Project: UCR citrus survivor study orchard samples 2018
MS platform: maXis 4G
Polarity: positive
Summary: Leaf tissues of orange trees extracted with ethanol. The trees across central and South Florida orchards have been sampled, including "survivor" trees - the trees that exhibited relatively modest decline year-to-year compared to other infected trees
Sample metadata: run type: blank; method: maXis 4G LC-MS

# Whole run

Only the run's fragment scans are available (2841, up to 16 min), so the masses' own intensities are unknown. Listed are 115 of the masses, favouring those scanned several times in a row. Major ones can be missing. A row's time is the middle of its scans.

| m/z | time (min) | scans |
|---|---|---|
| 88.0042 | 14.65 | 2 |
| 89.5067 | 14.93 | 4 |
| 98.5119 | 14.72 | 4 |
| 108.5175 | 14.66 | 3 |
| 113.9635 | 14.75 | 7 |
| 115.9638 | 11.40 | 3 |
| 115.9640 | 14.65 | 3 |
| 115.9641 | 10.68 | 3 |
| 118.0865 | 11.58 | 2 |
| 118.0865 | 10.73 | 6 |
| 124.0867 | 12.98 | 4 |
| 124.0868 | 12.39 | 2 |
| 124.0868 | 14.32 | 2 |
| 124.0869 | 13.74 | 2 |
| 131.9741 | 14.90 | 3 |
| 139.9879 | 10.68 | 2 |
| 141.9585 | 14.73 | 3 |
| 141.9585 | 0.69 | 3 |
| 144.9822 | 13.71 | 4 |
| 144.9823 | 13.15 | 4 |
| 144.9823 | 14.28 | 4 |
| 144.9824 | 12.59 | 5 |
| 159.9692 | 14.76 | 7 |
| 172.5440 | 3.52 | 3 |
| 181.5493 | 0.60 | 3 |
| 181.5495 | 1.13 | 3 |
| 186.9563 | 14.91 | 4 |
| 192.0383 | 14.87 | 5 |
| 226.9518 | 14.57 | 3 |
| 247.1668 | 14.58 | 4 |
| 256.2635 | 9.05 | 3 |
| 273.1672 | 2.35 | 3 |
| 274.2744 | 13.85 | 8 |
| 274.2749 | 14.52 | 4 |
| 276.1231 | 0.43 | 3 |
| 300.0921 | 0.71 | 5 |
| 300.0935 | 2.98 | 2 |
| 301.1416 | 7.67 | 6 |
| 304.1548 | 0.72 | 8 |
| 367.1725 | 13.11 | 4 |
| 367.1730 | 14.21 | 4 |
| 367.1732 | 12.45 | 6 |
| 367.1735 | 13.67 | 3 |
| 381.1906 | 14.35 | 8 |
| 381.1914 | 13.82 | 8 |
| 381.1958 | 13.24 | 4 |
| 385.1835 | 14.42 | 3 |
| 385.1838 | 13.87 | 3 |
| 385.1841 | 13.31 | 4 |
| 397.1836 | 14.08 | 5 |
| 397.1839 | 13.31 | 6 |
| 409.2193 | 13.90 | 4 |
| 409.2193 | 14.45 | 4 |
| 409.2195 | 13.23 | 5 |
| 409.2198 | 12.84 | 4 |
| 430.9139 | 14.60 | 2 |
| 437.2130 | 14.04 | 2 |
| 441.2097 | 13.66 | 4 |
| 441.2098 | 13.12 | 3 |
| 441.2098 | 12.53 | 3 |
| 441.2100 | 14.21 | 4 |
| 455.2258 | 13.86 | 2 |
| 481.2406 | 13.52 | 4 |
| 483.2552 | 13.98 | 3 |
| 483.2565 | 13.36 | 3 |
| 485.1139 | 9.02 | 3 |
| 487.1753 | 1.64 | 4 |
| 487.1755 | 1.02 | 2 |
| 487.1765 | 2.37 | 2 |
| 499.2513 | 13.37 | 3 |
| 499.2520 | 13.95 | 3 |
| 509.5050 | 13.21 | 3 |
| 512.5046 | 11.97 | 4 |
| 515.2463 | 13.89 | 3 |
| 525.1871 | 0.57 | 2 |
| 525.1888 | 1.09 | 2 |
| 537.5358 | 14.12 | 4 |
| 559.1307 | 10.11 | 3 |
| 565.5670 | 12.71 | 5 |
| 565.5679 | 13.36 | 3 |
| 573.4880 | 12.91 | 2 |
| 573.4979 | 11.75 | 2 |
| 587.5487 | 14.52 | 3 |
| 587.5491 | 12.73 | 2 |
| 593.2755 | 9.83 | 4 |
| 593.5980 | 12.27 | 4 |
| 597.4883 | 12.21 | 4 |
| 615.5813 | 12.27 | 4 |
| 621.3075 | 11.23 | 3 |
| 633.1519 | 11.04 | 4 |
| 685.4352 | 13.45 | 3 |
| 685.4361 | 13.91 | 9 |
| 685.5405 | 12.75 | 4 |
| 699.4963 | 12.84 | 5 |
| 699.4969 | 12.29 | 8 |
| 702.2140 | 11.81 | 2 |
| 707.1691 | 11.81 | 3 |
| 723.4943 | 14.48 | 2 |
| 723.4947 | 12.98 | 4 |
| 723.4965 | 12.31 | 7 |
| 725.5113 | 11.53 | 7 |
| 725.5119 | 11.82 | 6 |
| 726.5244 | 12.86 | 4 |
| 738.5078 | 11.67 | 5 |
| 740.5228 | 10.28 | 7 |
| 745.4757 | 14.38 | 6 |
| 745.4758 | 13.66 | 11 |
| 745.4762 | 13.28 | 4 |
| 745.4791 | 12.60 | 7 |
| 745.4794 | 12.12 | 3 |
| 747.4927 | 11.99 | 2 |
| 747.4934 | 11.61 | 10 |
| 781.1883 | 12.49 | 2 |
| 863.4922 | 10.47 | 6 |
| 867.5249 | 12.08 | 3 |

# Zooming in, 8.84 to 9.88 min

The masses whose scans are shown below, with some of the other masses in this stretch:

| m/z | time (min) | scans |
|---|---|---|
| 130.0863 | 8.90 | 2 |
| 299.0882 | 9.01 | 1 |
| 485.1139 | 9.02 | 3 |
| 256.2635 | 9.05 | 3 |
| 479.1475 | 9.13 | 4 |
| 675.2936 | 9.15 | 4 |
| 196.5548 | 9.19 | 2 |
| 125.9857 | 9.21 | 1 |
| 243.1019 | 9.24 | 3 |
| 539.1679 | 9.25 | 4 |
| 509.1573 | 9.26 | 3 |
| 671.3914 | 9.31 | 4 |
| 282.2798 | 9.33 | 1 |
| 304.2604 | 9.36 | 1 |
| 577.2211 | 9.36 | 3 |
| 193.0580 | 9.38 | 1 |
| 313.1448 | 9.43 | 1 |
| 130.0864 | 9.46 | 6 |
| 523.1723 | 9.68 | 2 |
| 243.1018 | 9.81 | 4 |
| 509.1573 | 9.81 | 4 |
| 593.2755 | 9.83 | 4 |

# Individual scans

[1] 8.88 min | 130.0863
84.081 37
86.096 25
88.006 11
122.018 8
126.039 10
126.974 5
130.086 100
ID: Ion formula C6H12NO2+; adduct and structure open.
Peak formulas, by exact mass: 130.086 C6H12NO2+ precursor | 86.096 C5H12N+ (loss of CO2) | 84.081 C5H10N+ (loss of CH2O2)
Structure candidates for C6H11NO2 [M+H]+, most likely first: 4,5,5-trimethyl-1,3-oxazolidin-2-one, CC1NC(=O)OC1(C)C (8%) | Pipecolic acid, O=C(O)C1CCCCN1 (4%) | cycloleucine, NC1(C(=O)O)CCCC1 (3%) | something else (85%)

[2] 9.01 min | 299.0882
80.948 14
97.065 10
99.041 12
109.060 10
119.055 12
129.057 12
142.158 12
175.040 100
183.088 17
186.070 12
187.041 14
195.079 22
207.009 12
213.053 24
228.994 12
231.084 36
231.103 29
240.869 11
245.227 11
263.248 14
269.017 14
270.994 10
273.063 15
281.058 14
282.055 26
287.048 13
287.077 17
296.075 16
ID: Ion formula probably C15H16NaO5+. This scan alone may not settle the call. Much of the strong signal is not assigned to this ion.

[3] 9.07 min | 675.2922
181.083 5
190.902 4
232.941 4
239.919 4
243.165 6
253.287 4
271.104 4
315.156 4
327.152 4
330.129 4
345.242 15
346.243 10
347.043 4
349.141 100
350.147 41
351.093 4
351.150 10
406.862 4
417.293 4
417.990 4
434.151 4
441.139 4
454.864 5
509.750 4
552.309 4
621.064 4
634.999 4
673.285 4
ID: Ion formula probably C40H44NaO8+. This scan alone may not settle the call.
Peak formulas, by exact mass: 349.141 C20H22NaO4+ | 345.242 C22H33O3+ | 315.156 C17H24NaO4+ | 181.083 C8H14NaO3+

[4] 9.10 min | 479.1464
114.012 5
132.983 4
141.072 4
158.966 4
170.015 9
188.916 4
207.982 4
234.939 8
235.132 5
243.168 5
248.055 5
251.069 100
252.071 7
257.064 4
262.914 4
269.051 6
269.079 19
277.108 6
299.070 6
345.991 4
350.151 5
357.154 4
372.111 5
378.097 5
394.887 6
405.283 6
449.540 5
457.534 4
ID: Ion formula C28H24NaO6+; adduct and structure open. This scan alone may not settle the call.
Peak formulas, by exact mass: 299.070 C20H11O3+ | 277.108 C15H17O5+

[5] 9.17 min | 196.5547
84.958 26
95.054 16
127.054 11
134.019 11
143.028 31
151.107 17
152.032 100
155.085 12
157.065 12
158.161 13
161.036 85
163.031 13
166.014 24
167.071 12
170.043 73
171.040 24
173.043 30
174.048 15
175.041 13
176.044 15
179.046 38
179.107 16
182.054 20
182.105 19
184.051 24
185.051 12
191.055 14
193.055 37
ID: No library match. No formula scored well.

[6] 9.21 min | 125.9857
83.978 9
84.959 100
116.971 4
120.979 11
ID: Reads as inorganic or metal-containing ion. This scan alone may not settle the call.

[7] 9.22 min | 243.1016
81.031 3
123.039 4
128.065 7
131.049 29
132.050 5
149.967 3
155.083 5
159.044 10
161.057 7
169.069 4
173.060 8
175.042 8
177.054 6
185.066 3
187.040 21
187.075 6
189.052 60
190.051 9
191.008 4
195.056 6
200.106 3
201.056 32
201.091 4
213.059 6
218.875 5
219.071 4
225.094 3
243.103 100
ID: Ion formula C15H15O3+; adduct and structure open. This scan alone may not settle the call.

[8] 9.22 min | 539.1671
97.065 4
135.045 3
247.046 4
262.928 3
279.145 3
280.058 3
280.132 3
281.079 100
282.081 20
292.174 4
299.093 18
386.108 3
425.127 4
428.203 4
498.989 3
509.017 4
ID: Ion formula C30H28NaO8+; adduct and structure open. This scan alone may not settle the call.
Peak formulas, by exact mass: 299.093 C17H15O5+ | 97.065 C6H9O+

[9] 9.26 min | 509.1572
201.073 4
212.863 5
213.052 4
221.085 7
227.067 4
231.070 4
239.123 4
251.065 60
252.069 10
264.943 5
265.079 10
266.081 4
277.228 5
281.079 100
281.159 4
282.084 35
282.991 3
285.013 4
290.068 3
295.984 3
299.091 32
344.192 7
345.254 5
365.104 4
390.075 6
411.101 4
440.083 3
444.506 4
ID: Reads as metal adduct ion.

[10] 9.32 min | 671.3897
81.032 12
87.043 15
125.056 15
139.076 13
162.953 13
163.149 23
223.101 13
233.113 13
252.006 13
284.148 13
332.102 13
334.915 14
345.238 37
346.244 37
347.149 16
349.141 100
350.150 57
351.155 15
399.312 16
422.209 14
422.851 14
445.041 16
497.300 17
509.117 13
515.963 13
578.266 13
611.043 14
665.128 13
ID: Ion formula probably C38H51N6O5+. This scan alone may not settle the call.
Peak formulas, by exact mass: 350.150 C20H20N3O3+ | 347.149 C20H19N4O2+ | 346.244 C15H32N5O4+ | 332.102 C19H14N3O3+ | 233.113 C9H17N2O5+ | 163.149 C12H19+ | 81.032 C3H3N3+•

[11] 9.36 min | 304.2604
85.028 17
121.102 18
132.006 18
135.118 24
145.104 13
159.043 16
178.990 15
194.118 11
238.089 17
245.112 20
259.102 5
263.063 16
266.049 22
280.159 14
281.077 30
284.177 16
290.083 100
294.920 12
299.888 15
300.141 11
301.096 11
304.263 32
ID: Ion formula C18H35NNaO+; adduct and structure open. This ion alone may not settle the call. Much of the strong signal is not assigned to this ion.

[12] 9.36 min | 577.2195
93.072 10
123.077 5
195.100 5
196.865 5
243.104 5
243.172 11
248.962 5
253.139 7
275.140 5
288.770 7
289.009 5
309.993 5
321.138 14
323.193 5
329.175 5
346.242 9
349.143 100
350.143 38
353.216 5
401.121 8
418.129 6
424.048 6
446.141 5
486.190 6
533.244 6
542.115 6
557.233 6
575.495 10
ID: Likely formula C34H34O7 ([M+Na]+, ion C34H34NaO7+). This scan alone may not settle the call.
Peak formulas, by exact mass: 329.175 C20H25O4+ | 275.140 C18H20NaO+ | 243.172 C15H24NaO+ | 195.100 C9H16NaO3+ | 123.077 C6H12NaO+
Structure candidates for C34H34O7 [M+Na]+, most likely first: C=CC(C)(C)c1c2c3c(c4ccc(=O)oc14)OC(C)(C=Cc1c(OC)ccc4ccc(=O)oc14)CC3CC(C)(C)O2 (10%) | C=CC(C)(C)c1c2c3c(c4ccc(=O)oc14)OC(C)(C=Cc1cc4ccc(=O)oc4cc1OC)CC3CC(C)(C)O2 (in silico) (5%) | something else (85%)

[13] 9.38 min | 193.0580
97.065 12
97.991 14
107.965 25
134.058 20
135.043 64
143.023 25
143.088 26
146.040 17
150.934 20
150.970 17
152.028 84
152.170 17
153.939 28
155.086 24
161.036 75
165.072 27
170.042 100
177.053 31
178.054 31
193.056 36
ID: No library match. No formula scored well. Fragments with one fitting formula: 97.065 C6H9O+.

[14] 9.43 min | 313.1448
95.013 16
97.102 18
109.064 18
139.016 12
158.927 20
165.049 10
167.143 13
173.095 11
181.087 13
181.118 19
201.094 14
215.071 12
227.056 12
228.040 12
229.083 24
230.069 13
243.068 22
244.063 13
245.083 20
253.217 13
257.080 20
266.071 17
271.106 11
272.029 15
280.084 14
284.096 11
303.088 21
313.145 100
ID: Ion formula probably C19H21O4+. This scan alone may not settle the call. Much of the strong signal is not assigned to this ion.

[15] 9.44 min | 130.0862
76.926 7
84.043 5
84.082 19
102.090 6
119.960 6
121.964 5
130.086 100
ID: Likely formula C6H11NO2 ([M+H]+, ion C6H12NO2+). Likely class: Carboxylic acids and derivatives.
Peak formulas, by exact mass: 130.086 C6H12NO2+ precursor | 102.090 C5H12NO+ (loss of CO) | 84.082 C5H10N+ (loss of CH2O2)
Structure candidates for C6H11NO2 [M+H]+, most likely first: cycloleucine, NC1(C(=O)O)CCCC1 (45%) | something else (55%)

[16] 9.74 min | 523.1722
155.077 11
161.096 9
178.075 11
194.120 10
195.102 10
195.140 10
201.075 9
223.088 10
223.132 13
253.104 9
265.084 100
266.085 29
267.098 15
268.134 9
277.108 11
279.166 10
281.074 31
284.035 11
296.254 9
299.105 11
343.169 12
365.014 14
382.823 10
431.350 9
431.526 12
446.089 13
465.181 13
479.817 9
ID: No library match. Ranked ion formulas (unconfirmed): C22H32N2NaO9S+ 0.12.

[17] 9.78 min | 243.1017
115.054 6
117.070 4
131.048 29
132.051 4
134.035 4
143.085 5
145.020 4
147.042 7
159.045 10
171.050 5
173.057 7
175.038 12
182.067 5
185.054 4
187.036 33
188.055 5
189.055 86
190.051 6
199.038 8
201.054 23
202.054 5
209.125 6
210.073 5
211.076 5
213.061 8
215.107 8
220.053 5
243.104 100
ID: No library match. No formula scored well. Neutral losses: C3H6 to 201.054, C5H8 to 175.038. Fragments with one fitting formula: 143.085 C11H11+, 115.054 C9H7+.

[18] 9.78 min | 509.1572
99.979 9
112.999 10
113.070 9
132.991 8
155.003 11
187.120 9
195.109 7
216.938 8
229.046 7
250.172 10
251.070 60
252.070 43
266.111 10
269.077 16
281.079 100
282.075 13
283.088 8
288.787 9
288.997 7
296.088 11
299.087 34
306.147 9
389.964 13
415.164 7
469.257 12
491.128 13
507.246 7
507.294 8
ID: Likely formula C29H26O7 ([M+Na]+, ion C29H26NaO7+). This scan alone may not settle the call.
Peak formulas, by exact mass: 299.087 C15H16NaO5+ | 282.075 C13H14O7+• | 281.079 C15H14NaO4+ | 269.077 C14H14NaO4+ | 251.070 C16H11O3+ | 229.046 C11H10NaO4+

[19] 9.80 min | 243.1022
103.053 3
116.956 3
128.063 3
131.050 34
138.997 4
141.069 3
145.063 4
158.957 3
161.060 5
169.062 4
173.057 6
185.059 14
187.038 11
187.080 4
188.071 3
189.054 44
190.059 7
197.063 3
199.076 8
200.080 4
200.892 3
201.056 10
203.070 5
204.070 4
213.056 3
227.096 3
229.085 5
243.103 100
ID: Ion formula C15H15O3+; adduct and structure open. This scan alone may not settle the call.
Peak formulas, by exact mass: 243.103 C15H15O3+ precursor | 229.085 C14H13O3+ (loss of CH2) | 203.070 C12H11O3+ (loss of C3H4) | 199.076 C13H11O2+ (loss of C2H4O) | 189.054 C11H9O3+ (loss of C4H6) | 187.038 C11H7O3+ (loss of C4H8) | 185.059 C12H9O2+ (loss of C3H6O) | 161.060 C10H9O2+ (loss of C5H6O) | 141.069 C11H9+

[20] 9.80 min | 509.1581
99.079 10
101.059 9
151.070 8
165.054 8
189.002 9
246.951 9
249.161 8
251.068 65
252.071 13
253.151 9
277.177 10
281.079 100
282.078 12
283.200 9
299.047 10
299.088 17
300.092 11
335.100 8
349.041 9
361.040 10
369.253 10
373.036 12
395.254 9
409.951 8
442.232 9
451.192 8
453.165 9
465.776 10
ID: Likely formula C29H26O7 ([M+Na]+, ion C29H26NaO7+). This scan alone may not settle the call.
Peak formulas, by exact mass: 453.165 C27H26NaO5+ (loss of C2O2) | 299.088 C15H16NaO5+ | 281.079 C15H14NaO4+ | 251.068 C14H12NaO3+ | 165.054 C9H9O3+ | 101.059 C5H9O2+

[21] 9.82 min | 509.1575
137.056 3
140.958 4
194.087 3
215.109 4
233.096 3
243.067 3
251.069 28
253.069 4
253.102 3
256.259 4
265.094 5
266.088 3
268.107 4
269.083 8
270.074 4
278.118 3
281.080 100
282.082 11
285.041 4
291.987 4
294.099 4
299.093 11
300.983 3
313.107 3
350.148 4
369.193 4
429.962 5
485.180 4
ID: Likely formula C29H26O7 ([M+Na]+, ion C29H26NaO7+). This scan alone may not settle the call.
Peak formulas, by exact mass: 299.093 C17H15O5+ | 253.069 C10H14NaO6+

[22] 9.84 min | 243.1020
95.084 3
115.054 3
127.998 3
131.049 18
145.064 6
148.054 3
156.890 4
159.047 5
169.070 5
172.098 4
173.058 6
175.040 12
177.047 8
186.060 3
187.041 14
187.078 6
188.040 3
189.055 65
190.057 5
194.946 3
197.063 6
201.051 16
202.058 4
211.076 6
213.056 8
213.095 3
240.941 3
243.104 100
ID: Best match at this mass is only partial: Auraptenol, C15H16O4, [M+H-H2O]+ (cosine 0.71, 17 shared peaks). Ranked ion formulas (unconfirmed): C15H15O3+ 0.28. Neutral losses: C5H8 to 175.040. Fragments with one fitting formula: 115.054 C9H7+.

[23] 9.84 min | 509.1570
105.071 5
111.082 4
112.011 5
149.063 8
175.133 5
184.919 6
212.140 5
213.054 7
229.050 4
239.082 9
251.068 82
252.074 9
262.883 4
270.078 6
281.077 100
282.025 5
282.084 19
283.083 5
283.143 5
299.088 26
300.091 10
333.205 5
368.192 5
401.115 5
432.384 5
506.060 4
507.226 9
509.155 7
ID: Likely formula C29H26O7 ([M+Na]+, ion C29H26NaO7+). This scan alone may not settle the call.
Peak formulas, by exact mass: 509.155 C29H26NaO7+ precursor | 401.115 C26H18NaO3+ | 299.088 C15H16NaO5+ | 281.077 C15H14NaO4+ | 251.068 C14H12NaO3+ | 229.050 C13H9O4+ | 213.054 C13H9O3+

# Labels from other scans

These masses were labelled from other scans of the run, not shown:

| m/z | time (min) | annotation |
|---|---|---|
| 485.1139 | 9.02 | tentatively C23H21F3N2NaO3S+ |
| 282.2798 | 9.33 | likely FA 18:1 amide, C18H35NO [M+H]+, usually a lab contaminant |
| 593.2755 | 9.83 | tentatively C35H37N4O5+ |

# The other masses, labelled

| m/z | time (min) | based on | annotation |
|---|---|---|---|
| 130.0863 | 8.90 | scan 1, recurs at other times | C6H12NO2+ (perhaps background, or a peak's tail) |
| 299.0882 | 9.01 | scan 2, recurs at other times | tentatively C15H16NaO5+ (the spectrum may be mixed) (perhaps background, or a peak's tail) |
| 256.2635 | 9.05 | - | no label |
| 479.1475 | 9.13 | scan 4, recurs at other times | probably C28H24NaO6+ (perhaps background, or a peak's tail) |
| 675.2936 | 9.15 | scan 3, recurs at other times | tentatively C40H44NaO8+ (perhaps background, or a peak's tail) |
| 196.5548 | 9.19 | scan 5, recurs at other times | no label (perhaps background, or a peak's tail) |
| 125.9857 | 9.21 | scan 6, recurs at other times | probably an inorganic or metal-containing ion (perhaps background, or a peak's tail) |
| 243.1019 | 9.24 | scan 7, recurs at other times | probably C15H15O3+ (perhaps background, or a peak's tail) |
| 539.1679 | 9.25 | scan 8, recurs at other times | probably C30H28NaO8+ (perhaps background, or a peak's tail) |
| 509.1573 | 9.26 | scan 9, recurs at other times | probably a metal adduct ion (perhaps background, or a peak's tail) |
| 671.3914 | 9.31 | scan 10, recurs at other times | tentatively C38H51N6O5+ (perhaps background, or a peak's tail) |
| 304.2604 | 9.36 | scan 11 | probably C18H35NNaO+ (the spectrum may be mixed) |
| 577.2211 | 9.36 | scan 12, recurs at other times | probably C34H34O7 [M+Na]+ (perhaps background, or a peak's tail) |
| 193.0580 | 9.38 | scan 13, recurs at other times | no label (perhaps background, or a peak's tail) |
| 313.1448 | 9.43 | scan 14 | tentatively C19H21O4+ (the spectrum may be mixed) |
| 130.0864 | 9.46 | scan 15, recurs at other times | probably C6H11NO2 [M+H]+ (perhaps background, or a peak's tail) |
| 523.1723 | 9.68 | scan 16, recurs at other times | no label (perhaps background, or a peak's tail) |
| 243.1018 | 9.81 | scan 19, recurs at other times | probably C15H15O3+ (perhaps background, or a peak's tail) |
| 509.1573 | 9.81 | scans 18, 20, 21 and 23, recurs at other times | probably C29H26O7 [M+Na]+ (perhaps background, or a peak's tail) |